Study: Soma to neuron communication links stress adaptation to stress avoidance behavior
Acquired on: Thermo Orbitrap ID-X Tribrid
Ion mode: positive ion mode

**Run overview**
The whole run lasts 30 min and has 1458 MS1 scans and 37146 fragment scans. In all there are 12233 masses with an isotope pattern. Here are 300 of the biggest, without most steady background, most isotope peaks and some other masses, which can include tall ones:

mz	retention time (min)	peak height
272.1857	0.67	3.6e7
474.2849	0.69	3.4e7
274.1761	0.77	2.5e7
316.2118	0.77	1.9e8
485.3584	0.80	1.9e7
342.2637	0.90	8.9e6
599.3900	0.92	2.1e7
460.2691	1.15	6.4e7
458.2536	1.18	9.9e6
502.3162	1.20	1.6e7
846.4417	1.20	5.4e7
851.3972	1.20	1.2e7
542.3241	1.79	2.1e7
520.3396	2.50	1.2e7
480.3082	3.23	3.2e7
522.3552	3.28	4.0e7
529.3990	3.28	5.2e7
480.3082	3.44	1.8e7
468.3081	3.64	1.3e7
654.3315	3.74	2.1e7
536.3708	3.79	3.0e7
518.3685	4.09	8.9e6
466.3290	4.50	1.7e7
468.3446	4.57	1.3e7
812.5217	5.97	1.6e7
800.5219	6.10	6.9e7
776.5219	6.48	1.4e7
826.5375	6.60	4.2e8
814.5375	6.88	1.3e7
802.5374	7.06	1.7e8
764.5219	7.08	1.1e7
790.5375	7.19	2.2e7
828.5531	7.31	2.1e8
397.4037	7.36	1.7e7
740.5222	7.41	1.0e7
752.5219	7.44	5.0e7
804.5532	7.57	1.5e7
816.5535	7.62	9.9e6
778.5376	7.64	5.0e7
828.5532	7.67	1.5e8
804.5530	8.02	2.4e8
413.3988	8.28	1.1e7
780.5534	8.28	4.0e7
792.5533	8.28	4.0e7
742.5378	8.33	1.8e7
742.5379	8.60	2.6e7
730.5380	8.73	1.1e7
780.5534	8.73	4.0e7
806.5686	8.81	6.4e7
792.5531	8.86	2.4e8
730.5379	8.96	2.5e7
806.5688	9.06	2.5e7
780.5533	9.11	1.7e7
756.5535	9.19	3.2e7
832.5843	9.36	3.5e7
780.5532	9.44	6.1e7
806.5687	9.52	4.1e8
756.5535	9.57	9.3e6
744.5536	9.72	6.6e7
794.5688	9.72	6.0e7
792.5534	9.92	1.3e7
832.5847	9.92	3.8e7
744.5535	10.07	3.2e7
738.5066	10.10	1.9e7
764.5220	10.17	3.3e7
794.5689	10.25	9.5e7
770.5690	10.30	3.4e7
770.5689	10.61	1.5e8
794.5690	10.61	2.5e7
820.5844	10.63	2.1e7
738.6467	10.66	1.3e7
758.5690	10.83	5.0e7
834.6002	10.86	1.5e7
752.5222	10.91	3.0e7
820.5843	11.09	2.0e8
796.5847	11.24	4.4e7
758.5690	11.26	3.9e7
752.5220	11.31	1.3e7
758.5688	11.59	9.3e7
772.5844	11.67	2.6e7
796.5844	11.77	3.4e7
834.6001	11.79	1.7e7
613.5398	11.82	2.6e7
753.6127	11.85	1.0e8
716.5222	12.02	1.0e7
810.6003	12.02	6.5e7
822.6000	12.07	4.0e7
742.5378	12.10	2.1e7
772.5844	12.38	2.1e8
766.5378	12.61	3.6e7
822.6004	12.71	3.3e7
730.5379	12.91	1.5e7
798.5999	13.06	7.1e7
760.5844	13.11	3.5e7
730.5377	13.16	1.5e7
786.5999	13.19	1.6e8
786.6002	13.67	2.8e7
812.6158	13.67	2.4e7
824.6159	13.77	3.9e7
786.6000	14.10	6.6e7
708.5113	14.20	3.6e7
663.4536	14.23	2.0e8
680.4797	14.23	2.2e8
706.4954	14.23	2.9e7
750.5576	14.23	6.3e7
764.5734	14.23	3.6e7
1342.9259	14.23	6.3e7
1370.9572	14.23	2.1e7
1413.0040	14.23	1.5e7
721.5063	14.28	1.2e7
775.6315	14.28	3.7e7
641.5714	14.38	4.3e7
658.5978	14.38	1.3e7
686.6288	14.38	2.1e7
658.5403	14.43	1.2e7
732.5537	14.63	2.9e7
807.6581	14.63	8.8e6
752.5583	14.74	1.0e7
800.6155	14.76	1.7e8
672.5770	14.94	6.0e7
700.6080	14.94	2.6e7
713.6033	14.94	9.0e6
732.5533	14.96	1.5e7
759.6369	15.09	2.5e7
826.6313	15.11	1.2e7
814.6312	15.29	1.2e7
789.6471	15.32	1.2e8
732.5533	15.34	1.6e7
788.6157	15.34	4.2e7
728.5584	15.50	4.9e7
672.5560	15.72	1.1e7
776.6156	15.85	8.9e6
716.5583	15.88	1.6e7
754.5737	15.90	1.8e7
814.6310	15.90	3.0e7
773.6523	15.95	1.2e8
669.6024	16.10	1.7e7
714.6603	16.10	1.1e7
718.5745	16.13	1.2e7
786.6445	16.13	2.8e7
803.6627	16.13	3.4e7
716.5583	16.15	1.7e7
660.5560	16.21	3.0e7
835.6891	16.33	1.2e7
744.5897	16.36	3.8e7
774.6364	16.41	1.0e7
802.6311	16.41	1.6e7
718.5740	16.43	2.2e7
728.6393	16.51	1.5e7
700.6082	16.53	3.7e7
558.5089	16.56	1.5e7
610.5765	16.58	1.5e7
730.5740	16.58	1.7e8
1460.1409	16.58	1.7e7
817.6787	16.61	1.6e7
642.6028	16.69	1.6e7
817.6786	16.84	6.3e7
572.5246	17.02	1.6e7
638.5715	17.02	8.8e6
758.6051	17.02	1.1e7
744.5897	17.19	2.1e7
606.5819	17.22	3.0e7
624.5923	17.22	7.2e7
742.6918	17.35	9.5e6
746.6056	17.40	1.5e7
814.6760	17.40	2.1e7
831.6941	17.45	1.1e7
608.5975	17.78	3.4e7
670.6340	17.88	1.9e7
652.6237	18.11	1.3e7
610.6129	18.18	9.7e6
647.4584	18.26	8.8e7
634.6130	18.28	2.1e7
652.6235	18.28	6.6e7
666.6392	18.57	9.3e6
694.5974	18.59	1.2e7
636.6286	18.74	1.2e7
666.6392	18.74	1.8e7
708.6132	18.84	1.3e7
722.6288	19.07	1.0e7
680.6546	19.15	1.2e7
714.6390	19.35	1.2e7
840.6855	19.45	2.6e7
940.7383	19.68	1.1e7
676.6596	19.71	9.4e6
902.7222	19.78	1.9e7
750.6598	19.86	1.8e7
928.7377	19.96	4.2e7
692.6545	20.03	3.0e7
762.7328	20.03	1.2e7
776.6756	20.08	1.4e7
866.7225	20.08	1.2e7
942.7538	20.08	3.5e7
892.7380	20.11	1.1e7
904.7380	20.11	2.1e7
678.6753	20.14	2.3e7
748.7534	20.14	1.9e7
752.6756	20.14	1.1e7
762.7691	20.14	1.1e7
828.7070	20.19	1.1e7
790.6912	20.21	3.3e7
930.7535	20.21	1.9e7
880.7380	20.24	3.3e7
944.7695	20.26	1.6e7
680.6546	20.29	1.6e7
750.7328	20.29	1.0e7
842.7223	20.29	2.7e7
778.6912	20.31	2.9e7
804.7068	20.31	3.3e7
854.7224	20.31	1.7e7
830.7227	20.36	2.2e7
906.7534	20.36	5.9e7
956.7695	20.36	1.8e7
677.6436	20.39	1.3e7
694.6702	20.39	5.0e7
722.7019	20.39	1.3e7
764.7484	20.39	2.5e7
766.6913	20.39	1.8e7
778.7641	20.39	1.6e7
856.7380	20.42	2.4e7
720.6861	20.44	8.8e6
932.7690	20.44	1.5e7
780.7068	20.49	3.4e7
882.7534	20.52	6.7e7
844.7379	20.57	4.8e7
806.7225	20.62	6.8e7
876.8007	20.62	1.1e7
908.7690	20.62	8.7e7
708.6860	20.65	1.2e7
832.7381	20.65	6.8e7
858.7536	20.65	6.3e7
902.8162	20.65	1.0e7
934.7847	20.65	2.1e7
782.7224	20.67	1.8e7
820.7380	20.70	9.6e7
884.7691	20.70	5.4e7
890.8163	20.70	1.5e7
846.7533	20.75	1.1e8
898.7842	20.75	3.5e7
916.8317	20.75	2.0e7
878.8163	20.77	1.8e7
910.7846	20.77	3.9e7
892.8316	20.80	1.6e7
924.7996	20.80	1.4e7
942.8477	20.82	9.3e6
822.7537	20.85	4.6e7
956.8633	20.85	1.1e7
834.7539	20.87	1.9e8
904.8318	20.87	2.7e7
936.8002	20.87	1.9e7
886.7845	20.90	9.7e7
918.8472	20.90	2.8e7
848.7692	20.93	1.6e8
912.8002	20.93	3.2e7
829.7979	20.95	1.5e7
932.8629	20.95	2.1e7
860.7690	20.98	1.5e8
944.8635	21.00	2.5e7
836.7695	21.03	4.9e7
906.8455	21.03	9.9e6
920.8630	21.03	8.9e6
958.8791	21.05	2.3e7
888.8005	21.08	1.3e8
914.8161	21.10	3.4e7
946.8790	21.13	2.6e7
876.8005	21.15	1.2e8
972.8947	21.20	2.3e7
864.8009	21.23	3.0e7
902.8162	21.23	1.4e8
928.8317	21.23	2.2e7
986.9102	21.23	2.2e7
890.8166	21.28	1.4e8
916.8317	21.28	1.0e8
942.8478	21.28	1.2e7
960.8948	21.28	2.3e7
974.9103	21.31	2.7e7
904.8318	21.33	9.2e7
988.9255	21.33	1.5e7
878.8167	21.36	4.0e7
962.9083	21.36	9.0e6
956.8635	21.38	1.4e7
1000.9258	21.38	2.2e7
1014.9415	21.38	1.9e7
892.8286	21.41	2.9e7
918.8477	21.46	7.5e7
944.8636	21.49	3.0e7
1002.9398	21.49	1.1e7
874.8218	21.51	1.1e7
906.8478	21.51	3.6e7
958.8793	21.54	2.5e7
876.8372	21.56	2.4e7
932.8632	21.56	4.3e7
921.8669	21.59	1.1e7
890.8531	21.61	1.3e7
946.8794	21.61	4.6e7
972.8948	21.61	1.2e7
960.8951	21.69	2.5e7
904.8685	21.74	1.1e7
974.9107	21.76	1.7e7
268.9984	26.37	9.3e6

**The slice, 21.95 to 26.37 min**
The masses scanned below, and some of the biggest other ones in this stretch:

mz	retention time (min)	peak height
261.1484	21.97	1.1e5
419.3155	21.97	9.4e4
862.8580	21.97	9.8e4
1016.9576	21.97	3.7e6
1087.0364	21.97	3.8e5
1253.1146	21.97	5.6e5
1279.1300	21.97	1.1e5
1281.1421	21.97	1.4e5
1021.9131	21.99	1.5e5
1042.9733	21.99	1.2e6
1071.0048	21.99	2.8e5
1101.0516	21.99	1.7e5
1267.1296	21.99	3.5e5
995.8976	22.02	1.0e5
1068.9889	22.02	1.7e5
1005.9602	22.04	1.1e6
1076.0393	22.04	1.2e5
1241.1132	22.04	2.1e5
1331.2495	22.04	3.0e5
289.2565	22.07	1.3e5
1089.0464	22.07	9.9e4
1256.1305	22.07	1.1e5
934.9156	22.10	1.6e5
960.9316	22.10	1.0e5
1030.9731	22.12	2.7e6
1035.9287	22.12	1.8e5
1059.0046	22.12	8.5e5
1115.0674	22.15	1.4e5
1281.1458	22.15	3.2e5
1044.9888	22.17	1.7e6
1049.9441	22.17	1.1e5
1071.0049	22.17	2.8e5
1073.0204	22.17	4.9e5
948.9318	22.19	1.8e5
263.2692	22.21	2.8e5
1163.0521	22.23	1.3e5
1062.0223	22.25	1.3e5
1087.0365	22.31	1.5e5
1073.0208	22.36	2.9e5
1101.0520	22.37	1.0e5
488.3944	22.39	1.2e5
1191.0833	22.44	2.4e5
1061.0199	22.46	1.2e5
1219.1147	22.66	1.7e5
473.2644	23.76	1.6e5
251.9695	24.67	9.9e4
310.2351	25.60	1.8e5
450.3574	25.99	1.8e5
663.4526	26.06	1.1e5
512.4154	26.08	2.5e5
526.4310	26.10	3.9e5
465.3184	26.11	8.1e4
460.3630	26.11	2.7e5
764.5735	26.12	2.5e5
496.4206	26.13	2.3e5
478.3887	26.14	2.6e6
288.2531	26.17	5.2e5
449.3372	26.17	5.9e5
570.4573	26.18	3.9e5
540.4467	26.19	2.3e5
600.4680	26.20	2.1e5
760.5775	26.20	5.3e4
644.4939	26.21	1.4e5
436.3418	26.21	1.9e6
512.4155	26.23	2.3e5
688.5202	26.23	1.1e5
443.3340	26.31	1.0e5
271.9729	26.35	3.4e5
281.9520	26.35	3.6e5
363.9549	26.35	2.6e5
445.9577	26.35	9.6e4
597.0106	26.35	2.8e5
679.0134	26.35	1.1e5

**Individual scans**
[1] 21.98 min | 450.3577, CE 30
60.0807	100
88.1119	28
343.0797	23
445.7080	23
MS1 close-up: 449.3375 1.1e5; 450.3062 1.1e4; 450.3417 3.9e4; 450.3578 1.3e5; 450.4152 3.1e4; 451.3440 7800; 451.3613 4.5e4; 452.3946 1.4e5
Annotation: Best ion formula, uncertain: C27H48NO4+. A better scan would help confirm this. Estimated probability 0.83.
Peak assignments: 60.0807 C3H10N+; 88.1119 C5H14N+

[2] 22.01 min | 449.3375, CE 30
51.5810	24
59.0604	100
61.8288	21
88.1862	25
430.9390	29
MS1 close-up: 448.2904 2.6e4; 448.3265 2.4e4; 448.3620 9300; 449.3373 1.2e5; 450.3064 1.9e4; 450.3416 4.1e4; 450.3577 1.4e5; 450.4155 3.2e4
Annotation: Best ion formula, uncertain: C26H45N2O4+. A better scan would help confirm this. Estimated probability 0.78.
Peak assignments: 59.0604 C2H7N2+

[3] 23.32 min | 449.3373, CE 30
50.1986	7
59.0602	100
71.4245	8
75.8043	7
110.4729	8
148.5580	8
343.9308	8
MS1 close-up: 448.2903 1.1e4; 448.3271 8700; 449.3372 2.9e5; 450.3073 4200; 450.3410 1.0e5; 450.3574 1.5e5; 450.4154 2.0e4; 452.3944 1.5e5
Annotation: Best ion formula, uncertain: C26H45N2O4+. A better scan would help confirm this. Estimated probability 0.87.
Peak assignments: 59.0602 C2H7N2+

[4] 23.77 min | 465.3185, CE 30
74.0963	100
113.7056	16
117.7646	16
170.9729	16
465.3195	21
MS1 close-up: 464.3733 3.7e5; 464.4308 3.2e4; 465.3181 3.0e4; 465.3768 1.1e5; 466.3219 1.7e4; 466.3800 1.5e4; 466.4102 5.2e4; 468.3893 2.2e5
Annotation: Composition C25H46NaO6+; not identified further. This ion alone may not settle the call. Much of the strong signal is not assigned to this ion. The spectrum may be mixed.

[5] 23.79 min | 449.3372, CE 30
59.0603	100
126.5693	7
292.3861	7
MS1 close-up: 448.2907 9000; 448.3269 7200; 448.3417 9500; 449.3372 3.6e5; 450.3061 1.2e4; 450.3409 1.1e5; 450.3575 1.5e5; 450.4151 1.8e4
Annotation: Best ion formula, uncertain: C26H45N2O4+. A better scan would help confirm this. Estimated probability 0.88.
Peak assignments: 59.0603 C2H7N2+

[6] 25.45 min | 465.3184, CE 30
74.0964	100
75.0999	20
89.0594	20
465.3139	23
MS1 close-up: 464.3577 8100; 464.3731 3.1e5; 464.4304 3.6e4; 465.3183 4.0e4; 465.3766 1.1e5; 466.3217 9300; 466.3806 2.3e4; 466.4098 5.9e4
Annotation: Composition C25H46NaO6+; not identified further. This ion alone may not settle the call. Much of the strong signal is not assigned to this ion. The spectrum may be mixed.

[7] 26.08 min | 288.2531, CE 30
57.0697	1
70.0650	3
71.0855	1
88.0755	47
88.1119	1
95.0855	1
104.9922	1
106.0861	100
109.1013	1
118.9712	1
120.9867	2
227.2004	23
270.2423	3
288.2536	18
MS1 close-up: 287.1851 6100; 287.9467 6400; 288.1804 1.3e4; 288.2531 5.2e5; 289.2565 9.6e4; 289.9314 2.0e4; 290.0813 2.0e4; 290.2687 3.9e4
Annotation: Putatively Lauryl diethanolamide (C16H33NO3, [M+H]+): CCCCCCCCCCCC(=O)N(CCO)CCO Chain, branch and double-bond positions are not determined.
Peak assignments: 70.0650 C4H8N+; 71.0855 C5H11+; 88.0755 C4H10NO+; 95.0855 C7H11+; 106.0861 C4H12NO2+ (C12H22O lost); 109.1013 C8H13+; 227.2004 C14H27O2+ (C2H7NO lost); 270.2423 C16H32NO2+ (H2O lost); 288.2536 C16H34NO3+ (precursor)

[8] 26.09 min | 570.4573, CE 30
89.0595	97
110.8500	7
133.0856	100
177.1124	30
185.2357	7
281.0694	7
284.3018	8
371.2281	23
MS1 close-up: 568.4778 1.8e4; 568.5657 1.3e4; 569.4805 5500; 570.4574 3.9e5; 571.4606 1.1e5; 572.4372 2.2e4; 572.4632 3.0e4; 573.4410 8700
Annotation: C29H64NO9+; most likely C29H60O9 as [M+NH4]+. No structure assigned. Estimated probability 0.94.
Peak assignments: 89.0595 C4H9O2+; 133.0856 C6H13O3+; 177.1124 C8H17O4+
Structure candidates for C29H60O9 [M+NH4]+, most likely first: CCCCCCCCCCCC(C)OCCOCCOCCOCCOCCOCCOCCOCCO (0.26); CCCCCCCCCCCCCOCCOCCOCCOCCOCCOCCOCCOCCO (0.14); CCCCCCCCCCC(CC)OCCOCCOCCOCCOCCOCCOCCOCCO (in silico) (0.04); CCCCCCC(CCCCCC)OCCOCCOCCOCCOCCOCCOCCOCCO (in silico) (0.03); not listed (0.53)

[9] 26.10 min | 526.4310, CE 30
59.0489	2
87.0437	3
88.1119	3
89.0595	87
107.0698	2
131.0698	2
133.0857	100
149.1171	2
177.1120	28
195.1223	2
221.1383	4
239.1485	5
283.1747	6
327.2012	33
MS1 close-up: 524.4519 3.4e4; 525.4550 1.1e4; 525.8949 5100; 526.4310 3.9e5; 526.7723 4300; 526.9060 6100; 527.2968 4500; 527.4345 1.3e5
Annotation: C27H60NO8+; most likely C27H56O8 as [M+NH4]+. No structure assigned. Estimated probability 0.99.
Peak assignments: 239.1485 C10H23O6+; 283.1747 C12H27O7+; 327.2012 C14H31O8+ (C13H29N lost)
Structure candidates for C27H56O8 [M+NH4]+, most likely first: CCCCCCCCCCCCCOCCOCCOCCOCCOCCOCCOCCO (0.19); CCCCCCCCCCCC(C)OCCOCCOCCOCCOCCOCCOCCO (in silico) (0.10); not listed (0.71)

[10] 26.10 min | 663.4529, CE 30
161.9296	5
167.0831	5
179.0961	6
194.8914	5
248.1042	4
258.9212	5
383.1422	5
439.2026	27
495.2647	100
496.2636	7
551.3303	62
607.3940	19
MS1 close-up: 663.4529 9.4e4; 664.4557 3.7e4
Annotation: C42H63O4P, seen as [M+H]+. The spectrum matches Tris(2,4-di-tert-butylphenyl)phosphate, CC(C)(C)c1ccc(OP(=O)(Oc2ccc(C(C)(C)C)cc2C(C)(C)C)Oc2ccc(C(C)(C)C)cc2C(C)(C)C)c(C(C)(C)C)c1 (MSI level 2).
Peak assignments: 439.2026 C26H32O4P+; 495.2647 C30H40O4P+ (C12H24 lost)

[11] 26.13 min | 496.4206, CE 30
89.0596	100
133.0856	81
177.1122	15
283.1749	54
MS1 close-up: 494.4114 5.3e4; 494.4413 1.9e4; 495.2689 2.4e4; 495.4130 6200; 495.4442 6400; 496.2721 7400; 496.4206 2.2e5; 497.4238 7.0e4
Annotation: C26H58NO7+; most likely C26H54O7 as [M+NH4]+. No structure assigned. Estimated probability 0.92.
Peak assignments: 283.1749 C12H27O7+

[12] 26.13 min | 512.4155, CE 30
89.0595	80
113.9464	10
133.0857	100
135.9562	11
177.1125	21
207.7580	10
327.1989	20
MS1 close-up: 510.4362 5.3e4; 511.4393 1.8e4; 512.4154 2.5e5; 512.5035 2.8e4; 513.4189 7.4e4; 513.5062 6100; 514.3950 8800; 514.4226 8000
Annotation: C26H58NO8+; most likely C26H54O8 as [M+NH4]+. No structure assigned. Estimated probability 0.95. Likely class: Organooxygen compounds.
Peak assignments: 89.0595 C4H9O2+; 133.0857 C6H13O3+; 177.1125 C8H17O4+

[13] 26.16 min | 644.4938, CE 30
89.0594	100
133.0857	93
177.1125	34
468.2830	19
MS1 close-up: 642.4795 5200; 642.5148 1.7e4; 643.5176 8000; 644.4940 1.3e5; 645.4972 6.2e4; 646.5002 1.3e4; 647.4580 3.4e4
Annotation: C32H70NO11+; most likely C32H66O11 as [M+NH4]+. No structure assigned. Estimated probability 0.97.
Peak assignments: 89.0594 C4H9O2+; 133.0857 C6H13O3+; 177.1125 C8H17O4+
Structure candidates for C32H66O11 [M+NH4]+, most likely first: CCCCCCCCCCCCOCCOCCOCCOCCOCCOCCOCCOCCOCCOCCO (0.45); CCCCCCCCCCCCC(O)COCCOCCOCCOCCOCCOCCOCCOCCOCCO (0.03); not listed (0.52)

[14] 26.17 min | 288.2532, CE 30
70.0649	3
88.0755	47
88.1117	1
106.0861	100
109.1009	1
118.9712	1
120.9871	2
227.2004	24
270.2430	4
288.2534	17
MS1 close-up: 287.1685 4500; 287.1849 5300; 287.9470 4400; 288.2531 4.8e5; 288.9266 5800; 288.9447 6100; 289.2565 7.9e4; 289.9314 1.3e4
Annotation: Level 2: Lauryl diethanolamide | C16H33NO3 | [M+H]+ | C(CCCCCCCCC)CC(=O)N(CCO)CCO The spectrum does not place double bonds or branches.
Peak assignments: 70.0649 C4H8N+; 88.0755 C4H10NO+; 106.0861 C4H12NO2+ (C12H22O lost); 227.2004 C14H27O2+ (C2H7NO lost); 270.2430 C16H32NO2+ (H2O lost); 288.2534 C16H34NO3+ (precursor)

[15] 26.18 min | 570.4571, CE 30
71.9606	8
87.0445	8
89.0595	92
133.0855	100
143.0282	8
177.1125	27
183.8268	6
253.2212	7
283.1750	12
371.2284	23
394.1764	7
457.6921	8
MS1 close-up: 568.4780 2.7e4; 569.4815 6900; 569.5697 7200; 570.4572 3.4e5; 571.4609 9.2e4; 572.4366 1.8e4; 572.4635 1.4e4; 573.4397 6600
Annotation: C29H64NO9+; most likely C29H60O9 as [M+NH4]+. No structure assigned. Estimated probability 0.94. Likely class: Organooxygen compounds.
Peak assignments: 87.0445 C4H7O2+; 89.0595 C4H9O2+; 133.0855 C6H13O3+; 177.1125 C8H17O4+; 283.1750 C12H27O7+
Structure candidates for C29H60O9 [M+NH4]+, most likely first: CCCCCCCCCCCC(C)OCCOCCOCCOCCOCCOCCOCCOCCO (0.26); CCCCCCCCCCCCCOCCOCCOCCOCCOCCOCCOCCOCCO (0.14); CCCCCCCCCCC(CC)OCCOCCOCCOCCOCCOCCOCCOCCO (in silico) (0.04); CCCCCCC(CCCCCC)OCCOCCOCCOCCOCCOCCOCCOCCO (in silico) (0.03); not listed (0.53)

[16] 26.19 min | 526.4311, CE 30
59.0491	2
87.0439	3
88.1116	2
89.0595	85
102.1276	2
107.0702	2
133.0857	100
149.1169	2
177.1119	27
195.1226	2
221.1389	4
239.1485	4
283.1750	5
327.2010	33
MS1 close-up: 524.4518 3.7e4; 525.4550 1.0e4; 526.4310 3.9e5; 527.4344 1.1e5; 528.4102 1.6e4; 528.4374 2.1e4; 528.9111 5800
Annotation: C27H60NO8+; most likely C27H56O8 as [M+NH4]+. No structure assigned. Estimated probability 0.99.
Peak assignments: 239.1485 C10H23O6+; 283.1750 C12H27O7+; 327.2010 C14H31O8+ (C13H29N lost)
Structure candidates for C27H56O8 [M+NH4]+, most likely first: CCCCCCCCCCCCCOCCOCCOCCOCCOCCOCCOCCO (0.19); CCCCCCCCCCCC(C)OCCOCCOCCOCCOCCOCCOCCO (in silico) (0.10); not listed (0.71)

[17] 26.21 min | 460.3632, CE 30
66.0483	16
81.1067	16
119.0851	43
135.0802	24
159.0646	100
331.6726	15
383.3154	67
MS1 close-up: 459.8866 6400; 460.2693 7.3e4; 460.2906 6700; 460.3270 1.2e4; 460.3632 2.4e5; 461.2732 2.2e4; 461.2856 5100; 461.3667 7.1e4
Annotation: Composition C25H50NO6+; not identified further. Estimated probability 0.99.
Peak assignments: 119.0851 C9H11+; 135.0802 C9H11O+; 159.0646 C7H11O4+; 383.3154 C23H43O4+ (C2H7NO2 lost)

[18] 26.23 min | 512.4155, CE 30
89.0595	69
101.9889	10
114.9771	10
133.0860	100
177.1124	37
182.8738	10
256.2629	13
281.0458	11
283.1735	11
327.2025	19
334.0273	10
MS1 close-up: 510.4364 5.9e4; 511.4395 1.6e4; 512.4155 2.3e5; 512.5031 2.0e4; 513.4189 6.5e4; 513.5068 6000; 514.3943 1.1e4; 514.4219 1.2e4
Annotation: C26H58NO8+; most likely C26H54O8 as [M+NH4]+. No structure assigned. Estimated probability 0.93. Likely class: Organooxygen compounds.
Peak assignments: 89.0595 C4H9O2+; 133.0860 C6H13O3+; 177.1124 C8H17O4+; 256.2629 C16H34NO+

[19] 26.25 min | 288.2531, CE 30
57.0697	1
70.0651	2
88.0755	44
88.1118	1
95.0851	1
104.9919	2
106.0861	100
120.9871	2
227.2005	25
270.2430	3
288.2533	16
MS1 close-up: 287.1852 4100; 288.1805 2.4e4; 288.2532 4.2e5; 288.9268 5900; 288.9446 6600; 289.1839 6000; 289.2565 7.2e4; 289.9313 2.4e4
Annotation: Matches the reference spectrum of Lauryl diethanolamide. Formula C16H33NO3, ion [M+H]+, structure CCCCCCCCCCCC(=O)N(CCO)CCO. Chain, branch and double-bond positions are not determined.
Peak assignments: 70.0651 C4H8N+; 88.0755 C4H10NO+; 106.0861 C4H12NO2+ (C12H22O lost); 227.2005 C14H27O2+ (C2H7NO lost); 270.2430 C16H32NO2+ (H2O lost); 288.2533 C16H34NO3+ (precursor)

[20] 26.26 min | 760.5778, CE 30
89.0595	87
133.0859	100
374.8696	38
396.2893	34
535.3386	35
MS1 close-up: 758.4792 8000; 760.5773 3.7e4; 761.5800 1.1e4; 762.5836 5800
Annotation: Best ion formula, uncertain: C38H82NO13+. Estimated probability 0.72.
Peak assignments: 89.0595 C4H9O2+; 133.0859 C6H13O3+; 396.2893 C26H38NO2+

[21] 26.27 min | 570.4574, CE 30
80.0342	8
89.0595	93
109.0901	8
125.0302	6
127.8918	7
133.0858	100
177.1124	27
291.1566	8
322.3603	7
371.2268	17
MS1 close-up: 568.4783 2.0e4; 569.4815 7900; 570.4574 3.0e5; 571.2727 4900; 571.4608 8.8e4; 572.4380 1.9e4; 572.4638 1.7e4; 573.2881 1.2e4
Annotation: C29H64NO9+; most likely C29H60O9 as [M+NH4]+. No structure assigned. Estimated probability 0.94. Likely class: Organooxygen compounds.
Peak assignments: 89.0595 C4H9O2+; 133.0858 C6H13O3+; 177.1124 C8H17O4+; 371.2268 C16H35O9+ (C13H29N lost)
Structure candidates for C29H60O9 [M+NH4]+, most likely first: CCCCCCCCCCCC(C)OCCOCCOCCOCCOCCOCCOCCOCCO (0.26); CCCCCCCCCCCCCOCCOCCOCCOCCOCCOCCOCCOCCO (0.14); CCCCCCCCCCC(CC)OCCOCCOCCOCCOCCOCCOCCOCCO (in silico) (0.04); CCCCCCC(CCCCCC)OCCOCCOCCOCCOCCOCCOCCOCCO (in silico) (0.03); not listed (0.53)

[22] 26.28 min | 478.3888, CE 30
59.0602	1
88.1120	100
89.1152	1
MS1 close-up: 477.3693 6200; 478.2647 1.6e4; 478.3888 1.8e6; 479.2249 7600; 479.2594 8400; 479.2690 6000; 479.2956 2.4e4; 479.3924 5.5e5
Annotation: Composition C29H52NO4+; not identified further. Estimated probability 0.92.
Peak assignments: 88.1120 C5H14N+

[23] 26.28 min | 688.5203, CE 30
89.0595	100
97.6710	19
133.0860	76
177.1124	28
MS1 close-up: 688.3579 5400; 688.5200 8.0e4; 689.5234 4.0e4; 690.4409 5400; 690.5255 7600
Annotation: Tentatively CCCCCCCCCCCCOCCOCCOCCOCCOCCOCCOCCOCCOCCOCCOCCO or a related isomer (C34H70O12, [M+NH4]+). Estimated probability 0.69. Likely class: Organooxygen compounds.
Peak assignments: 89.0595 C4H9O2+; 133.0860 C6H13O3+; 177.1124 C8H17O4+

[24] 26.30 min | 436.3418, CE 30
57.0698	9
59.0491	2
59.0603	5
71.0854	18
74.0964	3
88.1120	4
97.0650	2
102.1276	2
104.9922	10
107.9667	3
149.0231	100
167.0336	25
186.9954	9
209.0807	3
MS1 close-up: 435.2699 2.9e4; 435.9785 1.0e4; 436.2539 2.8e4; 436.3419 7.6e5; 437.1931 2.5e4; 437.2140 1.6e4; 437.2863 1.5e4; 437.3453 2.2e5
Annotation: C26H46NO4+; most likely C26H42O4 as [M+NH4]+. No structure assigned. Estimated probability 0.90.
Peak assignments: 57.0698 C4H9+; 71.0854 C5H11+; 149.0231 C8H5O3+; 167.0336 C8H7O4+
Structure candidates for C26H42O4 [M+NH4]+, most likely first: Dinonyl phthalate, CCCCCCCCCOC(=O)c1ccccc1C(=O)OCCCCCCCCC (0.11); Octyl decyl phthalate, CCCCCCCCCCOC(=O)c1ccccc1C(=O)OCCCCCCCC (0.05); 1-O-heptyl 2-O-undecyl benzene-1,2-dicarboxylate, CCCCCCCCCCCOC(=O)c1ccccc1C(=O)OCCCCCCC (0.04); bis(2-ethylheptyl) benzene-1,2-dicarboxylate, CCCCCC(CC)COC(=O)c1ccccc1C(=O)OCC(CC)CCCCC (0.03); not listed (0.77)

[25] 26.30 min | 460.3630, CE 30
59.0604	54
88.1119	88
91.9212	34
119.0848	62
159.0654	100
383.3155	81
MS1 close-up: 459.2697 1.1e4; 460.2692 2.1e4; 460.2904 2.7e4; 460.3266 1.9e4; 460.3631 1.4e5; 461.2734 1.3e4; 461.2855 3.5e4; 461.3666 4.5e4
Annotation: Composition C25H50NO6+; not identified further. Estimated probability 0.96.
Peak assignments: 119.0848 C9H11+; 159.0654 C7H11O4+; 383.3155 C23H43O4+ (C2H7NO2 lost)

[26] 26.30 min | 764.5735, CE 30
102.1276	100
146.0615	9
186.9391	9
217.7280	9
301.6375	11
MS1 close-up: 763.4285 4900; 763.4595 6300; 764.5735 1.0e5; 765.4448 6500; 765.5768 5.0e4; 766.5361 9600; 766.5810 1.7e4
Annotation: Best ion formula, uncertain: C37H82NO14+. This ion alone may not settle the call. Estimated probability 0.53.
Peak assignments: 102.1276 C6H16N+

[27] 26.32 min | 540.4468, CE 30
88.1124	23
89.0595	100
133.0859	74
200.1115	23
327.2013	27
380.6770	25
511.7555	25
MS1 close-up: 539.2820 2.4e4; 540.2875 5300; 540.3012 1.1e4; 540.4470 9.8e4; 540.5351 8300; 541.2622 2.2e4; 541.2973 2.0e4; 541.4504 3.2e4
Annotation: Composition C28H62NO8+; not identified further. Estimated probability 0.98.
Peak assignments: 327.2013 C14H31O8+

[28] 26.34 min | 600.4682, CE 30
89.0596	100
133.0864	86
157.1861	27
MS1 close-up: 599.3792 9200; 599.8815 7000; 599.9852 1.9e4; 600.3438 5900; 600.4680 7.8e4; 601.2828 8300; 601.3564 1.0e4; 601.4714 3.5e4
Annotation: Likely Polidocanol, CCCCCCCCCCCCOCCOCCOCCOCCOCCOCCOCCOCCOCCO or a close isomer (C30H62O10, [M+NH4]+). Estimated probability 0.78.
Peak assignments: 89.0596 C4H9O2+; 133.0864 C6H13O3+
Structure candidates for C30H62O10 [M+NH4]+, most likely first: Polidocanol, CCCCCCCCCCCCOCCOCCOCCOCCOCCOCCOCCOCCOCCO (0.32); not listed (0.68)

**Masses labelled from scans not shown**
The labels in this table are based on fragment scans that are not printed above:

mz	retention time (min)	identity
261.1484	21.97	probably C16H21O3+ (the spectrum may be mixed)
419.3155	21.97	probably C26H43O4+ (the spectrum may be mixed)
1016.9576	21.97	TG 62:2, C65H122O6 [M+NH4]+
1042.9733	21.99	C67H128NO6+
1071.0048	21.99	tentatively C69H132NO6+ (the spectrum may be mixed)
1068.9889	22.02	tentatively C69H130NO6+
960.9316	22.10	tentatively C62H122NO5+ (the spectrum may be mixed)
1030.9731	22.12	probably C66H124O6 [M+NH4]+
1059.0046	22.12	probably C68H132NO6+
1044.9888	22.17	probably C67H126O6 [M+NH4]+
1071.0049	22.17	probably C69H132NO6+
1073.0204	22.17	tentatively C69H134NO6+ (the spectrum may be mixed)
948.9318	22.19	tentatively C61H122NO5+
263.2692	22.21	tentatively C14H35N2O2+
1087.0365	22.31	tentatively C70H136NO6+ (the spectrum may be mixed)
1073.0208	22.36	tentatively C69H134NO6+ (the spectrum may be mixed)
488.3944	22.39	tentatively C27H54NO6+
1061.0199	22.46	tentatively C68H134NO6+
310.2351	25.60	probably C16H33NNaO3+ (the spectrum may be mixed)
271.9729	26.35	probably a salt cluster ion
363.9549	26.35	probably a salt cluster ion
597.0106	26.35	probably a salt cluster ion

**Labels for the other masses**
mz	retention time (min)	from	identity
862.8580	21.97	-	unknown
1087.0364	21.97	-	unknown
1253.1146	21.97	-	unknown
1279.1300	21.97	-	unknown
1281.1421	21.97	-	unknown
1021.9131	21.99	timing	probably [M+Na]+ of the molecule that gives 1016.9576 (TG 62:2)
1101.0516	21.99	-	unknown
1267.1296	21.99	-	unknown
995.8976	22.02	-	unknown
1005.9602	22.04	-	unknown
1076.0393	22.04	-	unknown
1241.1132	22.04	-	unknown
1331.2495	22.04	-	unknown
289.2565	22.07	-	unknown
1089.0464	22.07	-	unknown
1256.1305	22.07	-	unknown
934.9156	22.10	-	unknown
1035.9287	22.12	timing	probably [M+Na]+ of the molecule that gives 1030.9731 (C66H124O6)
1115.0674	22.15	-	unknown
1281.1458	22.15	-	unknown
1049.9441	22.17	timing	probably [M+Na]+ of the molecule that gives 1044.9888 (C67H126O6)
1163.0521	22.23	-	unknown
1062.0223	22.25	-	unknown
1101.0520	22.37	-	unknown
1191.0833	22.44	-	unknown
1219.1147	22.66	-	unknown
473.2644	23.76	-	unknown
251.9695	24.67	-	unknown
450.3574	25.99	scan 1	tentatively C27H48NO4+
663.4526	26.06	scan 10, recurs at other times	putatively Tris(2,4-di-tert-butylphenyl)phosphate, C42H63O4P [M+H]+, usually a lab contaminant (perhaps background, or a peak's tail)
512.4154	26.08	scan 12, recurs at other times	probably C26H54O8 [M+NH4]+ (perhaps background, or a peak's tail)
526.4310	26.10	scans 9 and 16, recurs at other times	probably C27H56O8 [M+NH4]+ (perhaps background, or a peak's tail)
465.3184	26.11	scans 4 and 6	probably C25H46NaO6+ (the spectrum may be mixed)
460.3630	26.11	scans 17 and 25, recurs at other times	C25H50NO6+ (perhaps background, or a peak's tail)
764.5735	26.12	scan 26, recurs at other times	tentatively C37H82NO14+ (perhaps background, or a peak's tail)
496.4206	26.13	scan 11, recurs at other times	probably C26H54O7 [M+NH4]+ (perhaps background, or a peak's tail)
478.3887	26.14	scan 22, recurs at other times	C29H52NO4+ (perhaps background, or a peak's tail)
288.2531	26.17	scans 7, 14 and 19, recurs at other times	putatively Lauryl diethanolamide or an isomer, C16H33NO3 [M+H]+, usually a lab contaminant (perhaps background, or a peak's tail)
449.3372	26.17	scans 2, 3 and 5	tentatively C26H45N2O4+
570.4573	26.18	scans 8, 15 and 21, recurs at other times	probably C29H60O9 [M+NH4]+ (perhaps background, or a peak's tail)
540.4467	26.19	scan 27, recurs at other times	C28H62NO8+ (perhaps background, or a peak's tail)
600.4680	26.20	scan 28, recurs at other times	likely Polidocanol or an isomer, C30H62O10 [M+NH4]+, usually a lab contaminant (perhaps background, or a peak's tail)
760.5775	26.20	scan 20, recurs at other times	tentatively C38H82NO13+ (perhaps background, or a peak's tail)
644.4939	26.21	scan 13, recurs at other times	probably C32H66O11 [M+NH4]+ (perhaps background, or a peak's tail)
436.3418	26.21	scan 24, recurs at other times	probably C26H42O4 [M+NH4]+ (perhaps background, or a peak's tail)
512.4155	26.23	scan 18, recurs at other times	probably C26H54O8 [M+NH4]+ (perhaps background, or a peak's tail)
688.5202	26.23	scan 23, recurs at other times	tentatively CCCCCCCCCCCCOCCOCCOCCOCCOCCOCCOCCOCCOCCOCCOCCO or an isomer, C34H70O12 [M+NH4]+, usually a lab contaminant (perhaps background, or a peak's tail)
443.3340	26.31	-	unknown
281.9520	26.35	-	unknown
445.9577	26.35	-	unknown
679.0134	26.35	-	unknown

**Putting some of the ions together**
- At 21.97 min, 2 masses probably come from one molecule, TG 62:2 (C65H122O6): 1016.9576 [M+NH4]+ and 1021.9131 [M+Na]+.
- At 22.12 min, 2 masses probably come from one molecule, C66H124O6: 1030.9731 [M+NH4]+ and 1035.9287 [M+Na]+.
- At 22.17 min, 2 masses probably come from one molecule, C67H126O6: 1044.9888 [M+NH4]+ and 1049.9441 [M+Na]+.